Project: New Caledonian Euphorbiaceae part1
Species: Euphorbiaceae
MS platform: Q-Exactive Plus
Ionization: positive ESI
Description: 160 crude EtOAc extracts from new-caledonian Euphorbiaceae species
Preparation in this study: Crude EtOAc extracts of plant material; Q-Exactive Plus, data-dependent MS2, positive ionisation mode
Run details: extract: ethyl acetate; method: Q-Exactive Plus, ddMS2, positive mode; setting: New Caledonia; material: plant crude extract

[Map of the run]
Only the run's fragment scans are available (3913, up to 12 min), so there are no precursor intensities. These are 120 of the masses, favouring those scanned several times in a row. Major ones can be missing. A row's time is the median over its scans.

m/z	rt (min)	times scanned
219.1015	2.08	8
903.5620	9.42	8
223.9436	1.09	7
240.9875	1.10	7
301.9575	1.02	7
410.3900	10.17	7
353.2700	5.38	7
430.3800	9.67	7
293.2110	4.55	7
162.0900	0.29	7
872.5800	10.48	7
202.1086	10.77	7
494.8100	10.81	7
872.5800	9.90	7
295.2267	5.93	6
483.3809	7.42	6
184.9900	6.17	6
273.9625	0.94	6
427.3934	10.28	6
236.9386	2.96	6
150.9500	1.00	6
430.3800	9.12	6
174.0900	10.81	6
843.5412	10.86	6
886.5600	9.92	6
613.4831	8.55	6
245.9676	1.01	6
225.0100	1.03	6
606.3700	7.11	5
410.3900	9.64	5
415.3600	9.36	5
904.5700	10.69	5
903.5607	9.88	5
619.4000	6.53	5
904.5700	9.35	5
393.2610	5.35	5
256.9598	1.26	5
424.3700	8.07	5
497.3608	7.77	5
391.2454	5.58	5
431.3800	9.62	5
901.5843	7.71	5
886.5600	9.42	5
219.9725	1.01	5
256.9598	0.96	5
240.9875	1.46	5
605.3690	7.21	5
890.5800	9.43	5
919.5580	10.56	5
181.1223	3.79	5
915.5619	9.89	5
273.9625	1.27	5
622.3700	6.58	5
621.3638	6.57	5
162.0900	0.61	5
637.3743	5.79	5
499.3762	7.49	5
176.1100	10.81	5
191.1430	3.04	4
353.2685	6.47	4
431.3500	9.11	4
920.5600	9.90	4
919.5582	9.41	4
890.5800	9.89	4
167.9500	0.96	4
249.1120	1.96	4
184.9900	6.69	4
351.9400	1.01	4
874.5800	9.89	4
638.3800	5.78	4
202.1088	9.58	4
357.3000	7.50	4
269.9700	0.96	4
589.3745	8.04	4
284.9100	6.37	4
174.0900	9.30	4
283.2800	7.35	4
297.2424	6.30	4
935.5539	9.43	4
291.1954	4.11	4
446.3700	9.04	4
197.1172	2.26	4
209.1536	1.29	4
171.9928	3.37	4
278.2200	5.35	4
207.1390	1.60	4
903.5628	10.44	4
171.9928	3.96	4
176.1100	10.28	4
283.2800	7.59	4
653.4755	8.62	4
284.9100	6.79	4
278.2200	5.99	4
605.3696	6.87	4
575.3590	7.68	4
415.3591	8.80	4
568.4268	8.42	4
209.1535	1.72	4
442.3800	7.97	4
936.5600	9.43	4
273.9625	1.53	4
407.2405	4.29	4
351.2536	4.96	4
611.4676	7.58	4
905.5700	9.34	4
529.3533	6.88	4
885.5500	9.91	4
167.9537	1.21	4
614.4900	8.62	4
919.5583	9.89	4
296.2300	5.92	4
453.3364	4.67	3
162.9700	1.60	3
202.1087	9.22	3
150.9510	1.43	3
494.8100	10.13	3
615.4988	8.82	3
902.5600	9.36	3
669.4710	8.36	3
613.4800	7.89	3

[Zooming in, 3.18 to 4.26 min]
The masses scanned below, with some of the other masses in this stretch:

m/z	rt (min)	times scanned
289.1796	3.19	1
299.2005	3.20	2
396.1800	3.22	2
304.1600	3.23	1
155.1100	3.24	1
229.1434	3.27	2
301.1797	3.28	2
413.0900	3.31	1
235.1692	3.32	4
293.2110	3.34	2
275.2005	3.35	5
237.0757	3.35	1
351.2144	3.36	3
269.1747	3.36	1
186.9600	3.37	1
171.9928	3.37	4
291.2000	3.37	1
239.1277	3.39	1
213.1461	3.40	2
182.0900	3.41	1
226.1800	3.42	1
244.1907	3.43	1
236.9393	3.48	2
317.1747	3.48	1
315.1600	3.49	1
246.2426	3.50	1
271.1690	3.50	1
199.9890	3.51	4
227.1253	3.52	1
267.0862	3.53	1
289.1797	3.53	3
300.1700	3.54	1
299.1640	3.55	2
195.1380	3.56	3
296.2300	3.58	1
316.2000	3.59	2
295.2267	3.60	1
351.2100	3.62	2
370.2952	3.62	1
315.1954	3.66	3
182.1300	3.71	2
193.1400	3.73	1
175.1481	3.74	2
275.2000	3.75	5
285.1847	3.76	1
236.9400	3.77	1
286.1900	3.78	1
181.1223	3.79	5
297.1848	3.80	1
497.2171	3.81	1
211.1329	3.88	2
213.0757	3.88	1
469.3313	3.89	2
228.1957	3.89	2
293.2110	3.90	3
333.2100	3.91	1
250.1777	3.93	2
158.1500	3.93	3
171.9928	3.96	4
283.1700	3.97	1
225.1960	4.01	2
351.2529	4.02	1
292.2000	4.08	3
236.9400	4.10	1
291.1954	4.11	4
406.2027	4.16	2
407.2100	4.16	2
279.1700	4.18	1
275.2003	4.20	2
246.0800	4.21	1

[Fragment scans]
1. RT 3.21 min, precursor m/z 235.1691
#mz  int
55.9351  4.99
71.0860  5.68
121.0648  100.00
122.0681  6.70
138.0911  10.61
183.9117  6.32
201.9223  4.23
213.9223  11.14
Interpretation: Small ions: 121.0648 C8H9O+, 71.0860 C5H11+. No formula scored well. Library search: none.

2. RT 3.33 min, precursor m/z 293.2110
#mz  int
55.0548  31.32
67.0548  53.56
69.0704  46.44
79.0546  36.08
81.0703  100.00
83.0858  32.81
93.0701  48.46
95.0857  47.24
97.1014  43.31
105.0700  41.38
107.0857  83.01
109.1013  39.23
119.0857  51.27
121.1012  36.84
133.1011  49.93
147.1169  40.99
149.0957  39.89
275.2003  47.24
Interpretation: FA 18:3;O2, C18H30O4, [M+H-H2O]+ (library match). Only the carbons, unsaturation and extra oxygens of the chain are known.
Peak assignments:
  55.0548: C4H7+
  67.0548: C5H7+
  69.0704: C5H9+
  79.0546: C6H7+
  81.0703: C6H9+
  83.0858: C6H11+
  93.0701: C7H9+
  95.0857: C7H11+
  97.1014: C7H13+
  105.0700: C8H9+
  107.0857: C8H11+
  109.1013: C8H13+
  119.0857: C9H11+
  147.1169: C11H15+
  149.0957: C10H13O+
  275.2003: C18H27O2+ (loss of H2O)

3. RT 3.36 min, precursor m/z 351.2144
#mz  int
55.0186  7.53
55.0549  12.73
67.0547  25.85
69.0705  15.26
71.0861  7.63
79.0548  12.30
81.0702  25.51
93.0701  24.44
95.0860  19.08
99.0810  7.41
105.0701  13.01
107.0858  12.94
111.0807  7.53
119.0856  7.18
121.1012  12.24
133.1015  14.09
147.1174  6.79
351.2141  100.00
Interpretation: Small ions: 147.1174 C11H15+, 119.0856 C9H11+, 111.0807 C7H11O+, 107.0858 C8H11+, 105.0701 C8H9+, 99.0810 C6H11O+, 95.0860 C7H11+, 93.0701 C7H9+, 81.0702 C6H9+, 79.0548 C6H7+, 71.0861 C5H11+, 67.0547 C5H7+. No formula scored well. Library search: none.

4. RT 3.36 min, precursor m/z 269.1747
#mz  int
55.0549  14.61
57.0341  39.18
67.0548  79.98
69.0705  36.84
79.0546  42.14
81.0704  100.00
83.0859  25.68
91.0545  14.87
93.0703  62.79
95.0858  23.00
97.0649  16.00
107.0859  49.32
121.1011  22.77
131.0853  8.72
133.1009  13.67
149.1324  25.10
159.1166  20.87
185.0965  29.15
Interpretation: Small ions: 149.1324 C11H17+, 107.0859 C8H11+, 97.0649 C6H9O+, 95.0858 C7H11+, 93.0703 C7H9+, 91.0545 C7H7+, 83.0859 C6H11+, 81.0704 C6H9+, 79.0546 C6H7+, 69.0705 C5H9+, 67.0548 C5H7+, 57.0341 C3H5O+. No formula scored well. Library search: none.

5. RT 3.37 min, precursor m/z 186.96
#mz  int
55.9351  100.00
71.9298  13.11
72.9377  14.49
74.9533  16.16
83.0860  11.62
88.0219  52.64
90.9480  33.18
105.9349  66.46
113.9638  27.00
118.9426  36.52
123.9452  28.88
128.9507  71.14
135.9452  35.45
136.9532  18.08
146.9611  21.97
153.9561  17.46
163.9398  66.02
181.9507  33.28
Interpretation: Likely inorganic or metal-containing ion.

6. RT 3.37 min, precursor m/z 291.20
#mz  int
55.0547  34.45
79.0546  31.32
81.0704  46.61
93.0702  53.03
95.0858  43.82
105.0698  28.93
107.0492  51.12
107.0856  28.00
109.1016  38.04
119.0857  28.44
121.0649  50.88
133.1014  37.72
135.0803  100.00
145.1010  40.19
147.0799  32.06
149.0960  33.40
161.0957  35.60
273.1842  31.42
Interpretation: Small ions: 81.0704 C6H9+, 79.0546 C6H7+, 55.0547 C4H7+. No formula scored well. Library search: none.

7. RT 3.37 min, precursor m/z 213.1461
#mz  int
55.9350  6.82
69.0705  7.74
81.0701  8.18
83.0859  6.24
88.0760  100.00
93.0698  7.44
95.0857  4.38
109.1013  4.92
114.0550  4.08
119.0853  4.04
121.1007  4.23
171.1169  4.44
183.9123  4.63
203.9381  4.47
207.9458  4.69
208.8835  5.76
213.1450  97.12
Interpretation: No formula scored well. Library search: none.

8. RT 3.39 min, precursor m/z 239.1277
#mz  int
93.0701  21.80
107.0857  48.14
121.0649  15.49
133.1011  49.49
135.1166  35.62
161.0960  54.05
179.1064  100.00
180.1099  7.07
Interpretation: Small ions: 161.0960 C11H13O+, 121.0649 C8H9O+, 107.0857 C8H11+, 93.0701 C7H9+. No formula scored well. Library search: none.

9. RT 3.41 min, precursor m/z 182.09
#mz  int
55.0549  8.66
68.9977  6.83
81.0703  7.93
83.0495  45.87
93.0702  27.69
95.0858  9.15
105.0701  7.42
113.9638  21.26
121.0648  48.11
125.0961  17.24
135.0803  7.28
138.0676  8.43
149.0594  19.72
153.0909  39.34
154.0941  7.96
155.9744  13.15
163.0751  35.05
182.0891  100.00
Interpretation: Small ions: 83.0495 C5H7O+. No formula scored well. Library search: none.

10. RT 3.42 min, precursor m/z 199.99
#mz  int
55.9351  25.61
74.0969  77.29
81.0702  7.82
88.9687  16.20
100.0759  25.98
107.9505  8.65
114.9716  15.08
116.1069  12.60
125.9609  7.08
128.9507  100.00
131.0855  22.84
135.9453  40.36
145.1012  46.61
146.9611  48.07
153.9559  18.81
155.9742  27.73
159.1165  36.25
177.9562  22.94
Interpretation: Reads as iron adduct ion (FeC4H13O3Cl+).

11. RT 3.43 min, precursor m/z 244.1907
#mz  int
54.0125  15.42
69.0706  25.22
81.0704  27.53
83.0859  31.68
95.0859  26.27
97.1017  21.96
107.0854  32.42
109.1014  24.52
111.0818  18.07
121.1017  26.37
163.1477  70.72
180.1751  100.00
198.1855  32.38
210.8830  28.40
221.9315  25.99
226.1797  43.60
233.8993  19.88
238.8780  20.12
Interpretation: Small ions: 109.1014 C8H13+, 97.1017 C7H13+, 95.0859 C7H11+, 83.0859 C6H11+, 81.0704 C6H9+. No formula scored well. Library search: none.

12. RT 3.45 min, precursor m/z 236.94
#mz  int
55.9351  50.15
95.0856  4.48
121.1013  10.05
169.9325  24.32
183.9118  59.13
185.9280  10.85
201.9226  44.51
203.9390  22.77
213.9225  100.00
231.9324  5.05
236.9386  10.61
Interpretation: Likely inorganic or metal-containing ion.

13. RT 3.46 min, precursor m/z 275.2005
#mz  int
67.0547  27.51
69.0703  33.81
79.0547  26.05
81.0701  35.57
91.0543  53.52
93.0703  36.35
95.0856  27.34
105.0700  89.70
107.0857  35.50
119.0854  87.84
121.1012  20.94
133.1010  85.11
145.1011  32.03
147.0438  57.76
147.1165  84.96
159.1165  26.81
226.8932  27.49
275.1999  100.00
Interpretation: FA 18:4;O, C18H28O3, [M+H-H2O]+ (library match). Class: fatty acid.
Peak assignments:
  67.0547: C5H7+
  69.0703: C5H9+
  79.0547: C6H7+
  81.0701: C6H9+
  91.0543: C7H7+
  93.0703: C7H9+
  95.0856: C7H11+
  105.0700: C8H9+
  107.0857: C8H11+
  119.0854: C9H11+
  145.1011: C11H13+
  147.1165: C11H15+
  159.1165: C12H15+
  275.1999: precursor

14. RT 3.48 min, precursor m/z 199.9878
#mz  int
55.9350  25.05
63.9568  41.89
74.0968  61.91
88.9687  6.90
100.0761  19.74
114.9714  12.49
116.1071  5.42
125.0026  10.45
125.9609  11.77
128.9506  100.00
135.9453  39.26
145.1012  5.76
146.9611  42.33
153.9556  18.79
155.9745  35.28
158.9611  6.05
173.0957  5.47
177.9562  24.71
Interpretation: Reads as iron adduct ion (FeC5H8N2O3+).

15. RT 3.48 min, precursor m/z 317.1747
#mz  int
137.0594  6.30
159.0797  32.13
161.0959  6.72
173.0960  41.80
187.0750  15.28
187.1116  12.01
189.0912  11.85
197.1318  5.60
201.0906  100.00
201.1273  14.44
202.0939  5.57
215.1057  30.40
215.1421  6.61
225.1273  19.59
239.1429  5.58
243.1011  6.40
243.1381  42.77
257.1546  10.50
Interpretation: Small ions: 161.0959 C11H13O+. No formula scored well. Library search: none.

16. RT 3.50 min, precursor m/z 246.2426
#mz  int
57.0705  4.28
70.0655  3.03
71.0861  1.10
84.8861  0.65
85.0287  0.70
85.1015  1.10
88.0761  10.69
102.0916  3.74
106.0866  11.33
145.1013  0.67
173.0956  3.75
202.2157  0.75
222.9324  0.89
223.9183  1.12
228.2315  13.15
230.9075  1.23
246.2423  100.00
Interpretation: Small ions: 106.0866 C4H12NO2+, 102.0916 C5H12NO+, 88.0761 C4H10NO+, 85.1015 C6H13+, 71.0861 C5H11+. No formula scored well. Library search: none.

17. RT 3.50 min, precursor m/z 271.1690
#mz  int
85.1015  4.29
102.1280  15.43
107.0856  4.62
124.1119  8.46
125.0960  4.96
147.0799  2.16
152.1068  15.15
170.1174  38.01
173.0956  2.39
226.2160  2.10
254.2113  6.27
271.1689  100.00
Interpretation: Small ions: 125.0960 C8H13O+, 124.1119 C8H14N+, 107.0856 C8H11+, 102.1280 C6H16N+, 85.1015 C6H13+. No formula scored well. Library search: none.

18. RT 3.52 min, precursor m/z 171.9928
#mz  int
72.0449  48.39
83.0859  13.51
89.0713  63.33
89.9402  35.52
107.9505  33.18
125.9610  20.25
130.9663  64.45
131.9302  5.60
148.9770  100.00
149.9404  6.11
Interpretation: Likely inorganic or metal-containing ion.

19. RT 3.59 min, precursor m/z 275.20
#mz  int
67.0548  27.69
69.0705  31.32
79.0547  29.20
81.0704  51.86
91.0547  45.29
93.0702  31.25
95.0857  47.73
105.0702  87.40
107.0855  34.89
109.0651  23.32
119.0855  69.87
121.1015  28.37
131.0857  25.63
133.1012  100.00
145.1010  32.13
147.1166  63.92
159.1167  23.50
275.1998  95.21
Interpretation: C18H28O3, seen as [M+H-H2O]+: FA 18:4;O. Compound class: fatty acid.
Peak assignments:
  67.0548: C5H7+
  69.0705: C5H9+
  79.0547: C6H7+
  81.0704: C6H9+
  91.0547: C7H7+
  93.0702: C7H9+
  95.0857: C7H11+
  105.0702: C8H9+
  107.0855: C8H11+
  109.0651: C7H9O+
  119.0855: C9H11+
  131.0857: C10H11+
  145.1010: C11H13+
  147.1166: C11H15+
  159.1167: C12H15+
  275.1998: precursor

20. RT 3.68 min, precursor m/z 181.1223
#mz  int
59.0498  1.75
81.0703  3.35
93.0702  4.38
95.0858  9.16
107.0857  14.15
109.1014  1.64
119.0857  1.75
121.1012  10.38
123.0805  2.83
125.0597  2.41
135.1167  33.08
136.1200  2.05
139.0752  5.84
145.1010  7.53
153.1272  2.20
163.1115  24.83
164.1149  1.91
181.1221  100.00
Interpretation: C11H16O2, seen as [M+H]+. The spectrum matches Dihydroactinidiolide, CC1(C)CCCC2(C)OC(=O)C=C12 (MSI level 2). No standard was run, so an isomer is possible.
Peak assignments:
  59.0498: C3H7O+
  81.0703: C6H9+
  93.0702: C7H9+ (loss of C4H8O2)
  95.0858: C7H11+ (loss of C4H6O2)
  107.0857: C8H11+ (loss of C3H6O2)
  109.1014: C8H13+ (loss of C3H4O2)
  119.0857: C9H11+ (loss of C2H6O2)
  123.0805: C8H11O+ (loss of C3H6O)
  125.0597: C7H9O2+ (loss of C4H8)
  139.0752: C8H11O2+ (loss of C3H6)
  145.1010: C11H13+ (loss of 2 H2O)
  153.1272: C10H17O+ (loss of CO)
  163.1115: C11H15O+ (loss of H2O)
  181.1221: precursor

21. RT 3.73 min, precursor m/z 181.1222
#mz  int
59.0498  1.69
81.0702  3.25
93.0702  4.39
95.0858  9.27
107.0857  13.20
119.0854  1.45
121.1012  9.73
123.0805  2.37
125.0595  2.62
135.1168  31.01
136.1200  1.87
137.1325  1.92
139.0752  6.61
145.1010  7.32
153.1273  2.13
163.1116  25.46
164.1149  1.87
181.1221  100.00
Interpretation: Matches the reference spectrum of Dihydroactinidiolide. Formula C11H16O2, ion [M+H]+, structure CC1(C)CCCC2(C)OC(=O)C=C12. No standard was run, so an isomer is possible. Belongs to Organoheterocyclic compounds > Benzofurans.
Peak assignments:
  59.0498: C3H7O+
  81.0702: C6H9+
  93.0702: C7H9+ (loss of C4H8O2)
  95.0858: C7H11+ (loss of C4H6O2)
  107.0857: C8H11+ (loss of C3H6O2)
  119.0854: C9H11+ (loss of C2H6O2)
  123.0805: C8H11O+ (loss of C3H6O)
  125.0595: C7H9O2+ (loss of C4H8)
  137.1325: C10H17+ (loss of CO2)
  139.0752: C8H11O2+ (loss of C3H6)
  145.1010: C11H13+ (loss of 2 H2O)
  153.1273: C10H17O+ (loss of CO)
  163.1116: C11H15O+ (loss of H2O)
  181.1221: precursor

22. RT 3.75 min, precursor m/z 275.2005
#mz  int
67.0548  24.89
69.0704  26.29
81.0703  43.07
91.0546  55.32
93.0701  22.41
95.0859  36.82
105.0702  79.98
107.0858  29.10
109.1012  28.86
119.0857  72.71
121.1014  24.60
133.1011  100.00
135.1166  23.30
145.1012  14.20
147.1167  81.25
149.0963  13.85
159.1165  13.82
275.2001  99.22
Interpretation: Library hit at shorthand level: FA 18:4;O | C18H28O3 | [M+H-H2O]+.
Peak assignments:
  67.0548: C5H7+
  69.0704: C5H9+
  81.0703: C6H9+
  91.0546: C7H7+
  93.0701: C7H9+
  95.0859: C7H11+
  105.0702: C8H9+
  107.0858: C8H11+
  109.1012: C8H13+
  119.0857: C9H11+
  145.1012: C11H13+
  147.1167: C11H15+
  149.0963: C10H13O+
  159.1165: C12H15+
  275.2001: precursor

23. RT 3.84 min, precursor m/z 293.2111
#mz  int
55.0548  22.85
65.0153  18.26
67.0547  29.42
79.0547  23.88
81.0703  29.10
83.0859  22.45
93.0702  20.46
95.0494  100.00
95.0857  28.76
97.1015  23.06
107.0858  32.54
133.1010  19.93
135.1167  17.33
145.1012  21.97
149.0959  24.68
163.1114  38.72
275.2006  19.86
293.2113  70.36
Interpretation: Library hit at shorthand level: FA 18:3;O2 | C18H30O4 | [M+H-H2O]+. The places of the oxygens and of any double bond are not determined. Class: fatty acid.
Peak assignments:
  55.0548: C4H7+
  67.0547: C5H7+
  79.0547: C6H7+
  81.0703: C6H9+
  83.0859: C6H11+
  93.0702: C7H9+
  95.0494: C6H7O+
  95.0857: C7H11+
  97.1015: C7H13+
  107.0858: C8H11+
  145.1012: C11H13+
  149.0959: C10H13O+
  163.1114: C11H15O+
  275.2006: C18H27O2+ (loss of H2O)
  293.2113: precursor

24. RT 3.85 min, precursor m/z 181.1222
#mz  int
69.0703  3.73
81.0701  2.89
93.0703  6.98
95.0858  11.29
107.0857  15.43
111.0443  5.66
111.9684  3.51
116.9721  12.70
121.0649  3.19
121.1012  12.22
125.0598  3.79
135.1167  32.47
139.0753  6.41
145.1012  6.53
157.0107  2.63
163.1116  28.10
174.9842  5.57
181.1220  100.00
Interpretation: [M+H]+, C11H16O2, CC1(C)CCCC2(C)OC(=O)C=C12, Dihydroactinidiolide [level 2].
Peak assignments:
  69.0703: C5H9+
  81.0701: C6H9+
  93.0703: C7H9+ (loss of C4H8O2)
  95.0858: C7H11+ (loss of C4H6O2)
  107.0857: C8H11+ (loss of C3H6O2)
  111.0443: C6H7O2+ (loss of C5H10)
  121.0649: C8H9O+ (loss of C3H8O)
  125.0598: C7H9O2+ (loss of C4H8)
  139.0753: C8H11O2+ (loss of C3H6)
  145.1012: C11H13+ (loss of 2 H2O)
  163.1116: C11H15O+ (loss of H2O)
  181.1220: precursor

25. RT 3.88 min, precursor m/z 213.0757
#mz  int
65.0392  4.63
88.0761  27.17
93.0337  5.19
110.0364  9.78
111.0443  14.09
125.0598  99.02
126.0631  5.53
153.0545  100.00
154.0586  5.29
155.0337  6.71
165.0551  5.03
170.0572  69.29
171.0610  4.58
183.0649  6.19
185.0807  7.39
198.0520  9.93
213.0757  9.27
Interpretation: Small ions: 153.0545 C8H9O3+, 125.0598 C7H9O2+, 111.0443 C6H7O2+, 93.0337 C6H5O+. No formula scored well. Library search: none.

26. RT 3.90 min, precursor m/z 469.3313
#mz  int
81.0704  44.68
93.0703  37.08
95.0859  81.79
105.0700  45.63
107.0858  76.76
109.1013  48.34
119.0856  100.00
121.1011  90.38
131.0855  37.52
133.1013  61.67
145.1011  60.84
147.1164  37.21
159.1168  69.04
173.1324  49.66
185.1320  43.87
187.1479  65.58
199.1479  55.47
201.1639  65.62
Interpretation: [M+H]+ of C30H44O4; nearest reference CC1(C(=O)O)CCC2(C)CCC3(C)C(=C2C1)CC(=O)C1C2(C)CCC(=O)C(C)(C)C2CCC13C, or a close isomer.
Peak assignments:
  81.0704: C6H9+
  93.0703: C7H9+
  95.0859: C7H11+
  105.0700: C8H9+
  107.0858: C8H11+
  109.1013: C8H13+
  119.0856: C9H11+
  131.0855: C10H11+
  145.1011: C11H13+
  147.1164: C11H15+
  159.1168: C12H15+
  173.1324: C13H17+
  187.1479: C14H19+
  199.1479: C15H19+

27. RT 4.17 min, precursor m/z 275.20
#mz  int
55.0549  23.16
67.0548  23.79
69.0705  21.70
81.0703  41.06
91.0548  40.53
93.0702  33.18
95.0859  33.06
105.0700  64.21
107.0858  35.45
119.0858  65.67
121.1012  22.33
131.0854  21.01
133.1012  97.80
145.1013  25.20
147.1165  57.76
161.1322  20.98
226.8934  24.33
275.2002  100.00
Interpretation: Lipid FA 18:4;O (C18H28O3, [M+H-H2O]+), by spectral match.
Peak assignments:
  55.0549: C4H7+
  67.0548: C5H7+
  69.0705: C5H9+
  81.0703: C6H9+
  91.0548: C7H7+
  93.0702: C7H9+
  95.0859: C7H11+
  105.0700: C8H9+
  107.0858: C8H11+
  119.0858: C9H11+
  131.0854: C10H11+
  145.1013: C11H13+
  147.1165: C11H15+
  161.1322: C12H17+
  275.2002: precursor

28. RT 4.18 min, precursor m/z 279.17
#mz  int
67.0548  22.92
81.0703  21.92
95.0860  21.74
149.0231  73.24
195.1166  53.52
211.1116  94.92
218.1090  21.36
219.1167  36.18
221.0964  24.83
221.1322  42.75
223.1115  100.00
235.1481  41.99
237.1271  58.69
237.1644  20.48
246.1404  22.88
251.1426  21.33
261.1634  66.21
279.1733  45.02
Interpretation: Small ions: 149.0231 C8H5O3+, 95.0860 C7H11+, 81.0703 C6H9+, 67.0548 C5H7+. No formula scored well. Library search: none.

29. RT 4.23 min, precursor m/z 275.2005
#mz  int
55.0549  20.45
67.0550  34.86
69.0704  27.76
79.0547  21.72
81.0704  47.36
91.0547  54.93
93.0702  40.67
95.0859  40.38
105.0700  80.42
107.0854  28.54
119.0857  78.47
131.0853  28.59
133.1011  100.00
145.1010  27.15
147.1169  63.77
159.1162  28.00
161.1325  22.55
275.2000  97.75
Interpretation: [M+H-H2O]+ of FA 18:4;O, C18H28O3; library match, given at the level the spectrum supports. Only the carbons, unsaturation and extra oxygens of the chain are known. Compound class: fatty acid.
Peak assignments:
  55.0549: C4H7+
  67.0550: C5H7+
  69.0704: C5H9+
  79.0547: C6H7+
  81.0704: C6H9+
  91.0547: C7H7+
  93.0702: C7H9+
  95.0859: C7H11+
  105.0700: C8H9+
  107.0854: C8H11+
  119.0857: C9H11+
  131.0853: C10H11+
  145.1010: C11H13+
  147.1169: C11H15+
  159.1162: C12H15+
  161.1325: C12H17+
  275.2000: precursor

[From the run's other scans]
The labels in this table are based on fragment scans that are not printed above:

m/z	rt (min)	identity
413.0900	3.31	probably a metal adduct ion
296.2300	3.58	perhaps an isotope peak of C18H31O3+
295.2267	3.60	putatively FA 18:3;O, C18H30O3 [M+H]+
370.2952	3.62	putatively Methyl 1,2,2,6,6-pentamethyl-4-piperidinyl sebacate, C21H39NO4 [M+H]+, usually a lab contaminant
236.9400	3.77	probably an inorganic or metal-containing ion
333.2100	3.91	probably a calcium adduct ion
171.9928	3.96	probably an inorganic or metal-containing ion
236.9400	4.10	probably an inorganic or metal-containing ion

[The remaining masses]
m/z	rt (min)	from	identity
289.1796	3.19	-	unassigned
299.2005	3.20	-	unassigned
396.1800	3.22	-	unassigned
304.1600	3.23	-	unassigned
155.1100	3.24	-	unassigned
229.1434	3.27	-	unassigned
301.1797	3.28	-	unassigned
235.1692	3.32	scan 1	unassigned
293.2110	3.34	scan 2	putatively FA 18:3;O2, C18H30O4 [M+H-H2O]+
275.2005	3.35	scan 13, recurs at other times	putatively FA 18:4;O, C18H28O3 [M+H-H2O]+ (perhaps background, or a peak's tail)
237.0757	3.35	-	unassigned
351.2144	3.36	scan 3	unassigned
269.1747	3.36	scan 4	unassigned
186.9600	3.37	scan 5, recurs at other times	probably an inorganic or metal-containing ion (perhaps background, or a peak's tail)
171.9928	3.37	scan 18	probably an inorganic or metal-containing ion
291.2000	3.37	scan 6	unassigned
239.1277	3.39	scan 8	unassigned
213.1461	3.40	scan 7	unassigned
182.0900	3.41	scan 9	unassigned
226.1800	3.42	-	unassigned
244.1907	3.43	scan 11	unassigned
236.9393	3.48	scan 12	probably an inorganic or metal-containing ion
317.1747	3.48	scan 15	unassigned
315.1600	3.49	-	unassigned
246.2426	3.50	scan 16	unassigned
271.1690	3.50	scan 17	unassigned
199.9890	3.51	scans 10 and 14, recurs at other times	probably an iron adduct ion (perhaps background, or a peak's tail)
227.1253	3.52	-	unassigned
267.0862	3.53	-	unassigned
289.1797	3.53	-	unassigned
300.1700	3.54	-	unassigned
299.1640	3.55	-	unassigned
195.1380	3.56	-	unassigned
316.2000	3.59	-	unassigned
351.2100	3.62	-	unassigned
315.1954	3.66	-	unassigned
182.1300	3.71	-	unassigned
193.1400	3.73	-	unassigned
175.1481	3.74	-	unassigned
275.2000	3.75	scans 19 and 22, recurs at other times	putatively FA 18:4;O, C18H28O3 [M+H-H2O]+ (perhaps background, or a peak's tail)
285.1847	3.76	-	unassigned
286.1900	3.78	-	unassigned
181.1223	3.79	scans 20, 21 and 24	putatively Dihydroactinidiolide, C11H16O2 [M+H]+
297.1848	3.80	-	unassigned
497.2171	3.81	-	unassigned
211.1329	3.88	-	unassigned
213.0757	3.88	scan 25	unassigned
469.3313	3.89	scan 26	tentatively CC1(C(=O)O)CCC2(C)CCC3(C)C(=C2C1)CC(=O)C1C2(C)CCC(=O)C(C)(C)C2CCC13C or an isomer, C30H44O4 [M+H]+
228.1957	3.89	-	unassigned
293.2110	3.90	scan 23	putatively FA 18:3;O2, C18H30O4 [M+H-H2O]+
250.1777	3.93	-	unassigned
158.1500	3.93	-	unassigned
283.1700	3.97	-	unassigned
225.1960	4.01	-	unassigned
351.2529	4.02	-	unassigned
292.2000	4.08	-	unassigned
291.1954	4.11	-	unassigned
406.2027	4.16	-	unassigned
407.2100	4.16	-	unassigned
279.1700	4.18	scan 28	unassigned
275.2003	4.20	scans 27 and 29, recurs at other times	putatively FA 18:4;O, C18H28O3 [M+H-H2O]+ (perhaps background, or a peak's tail)
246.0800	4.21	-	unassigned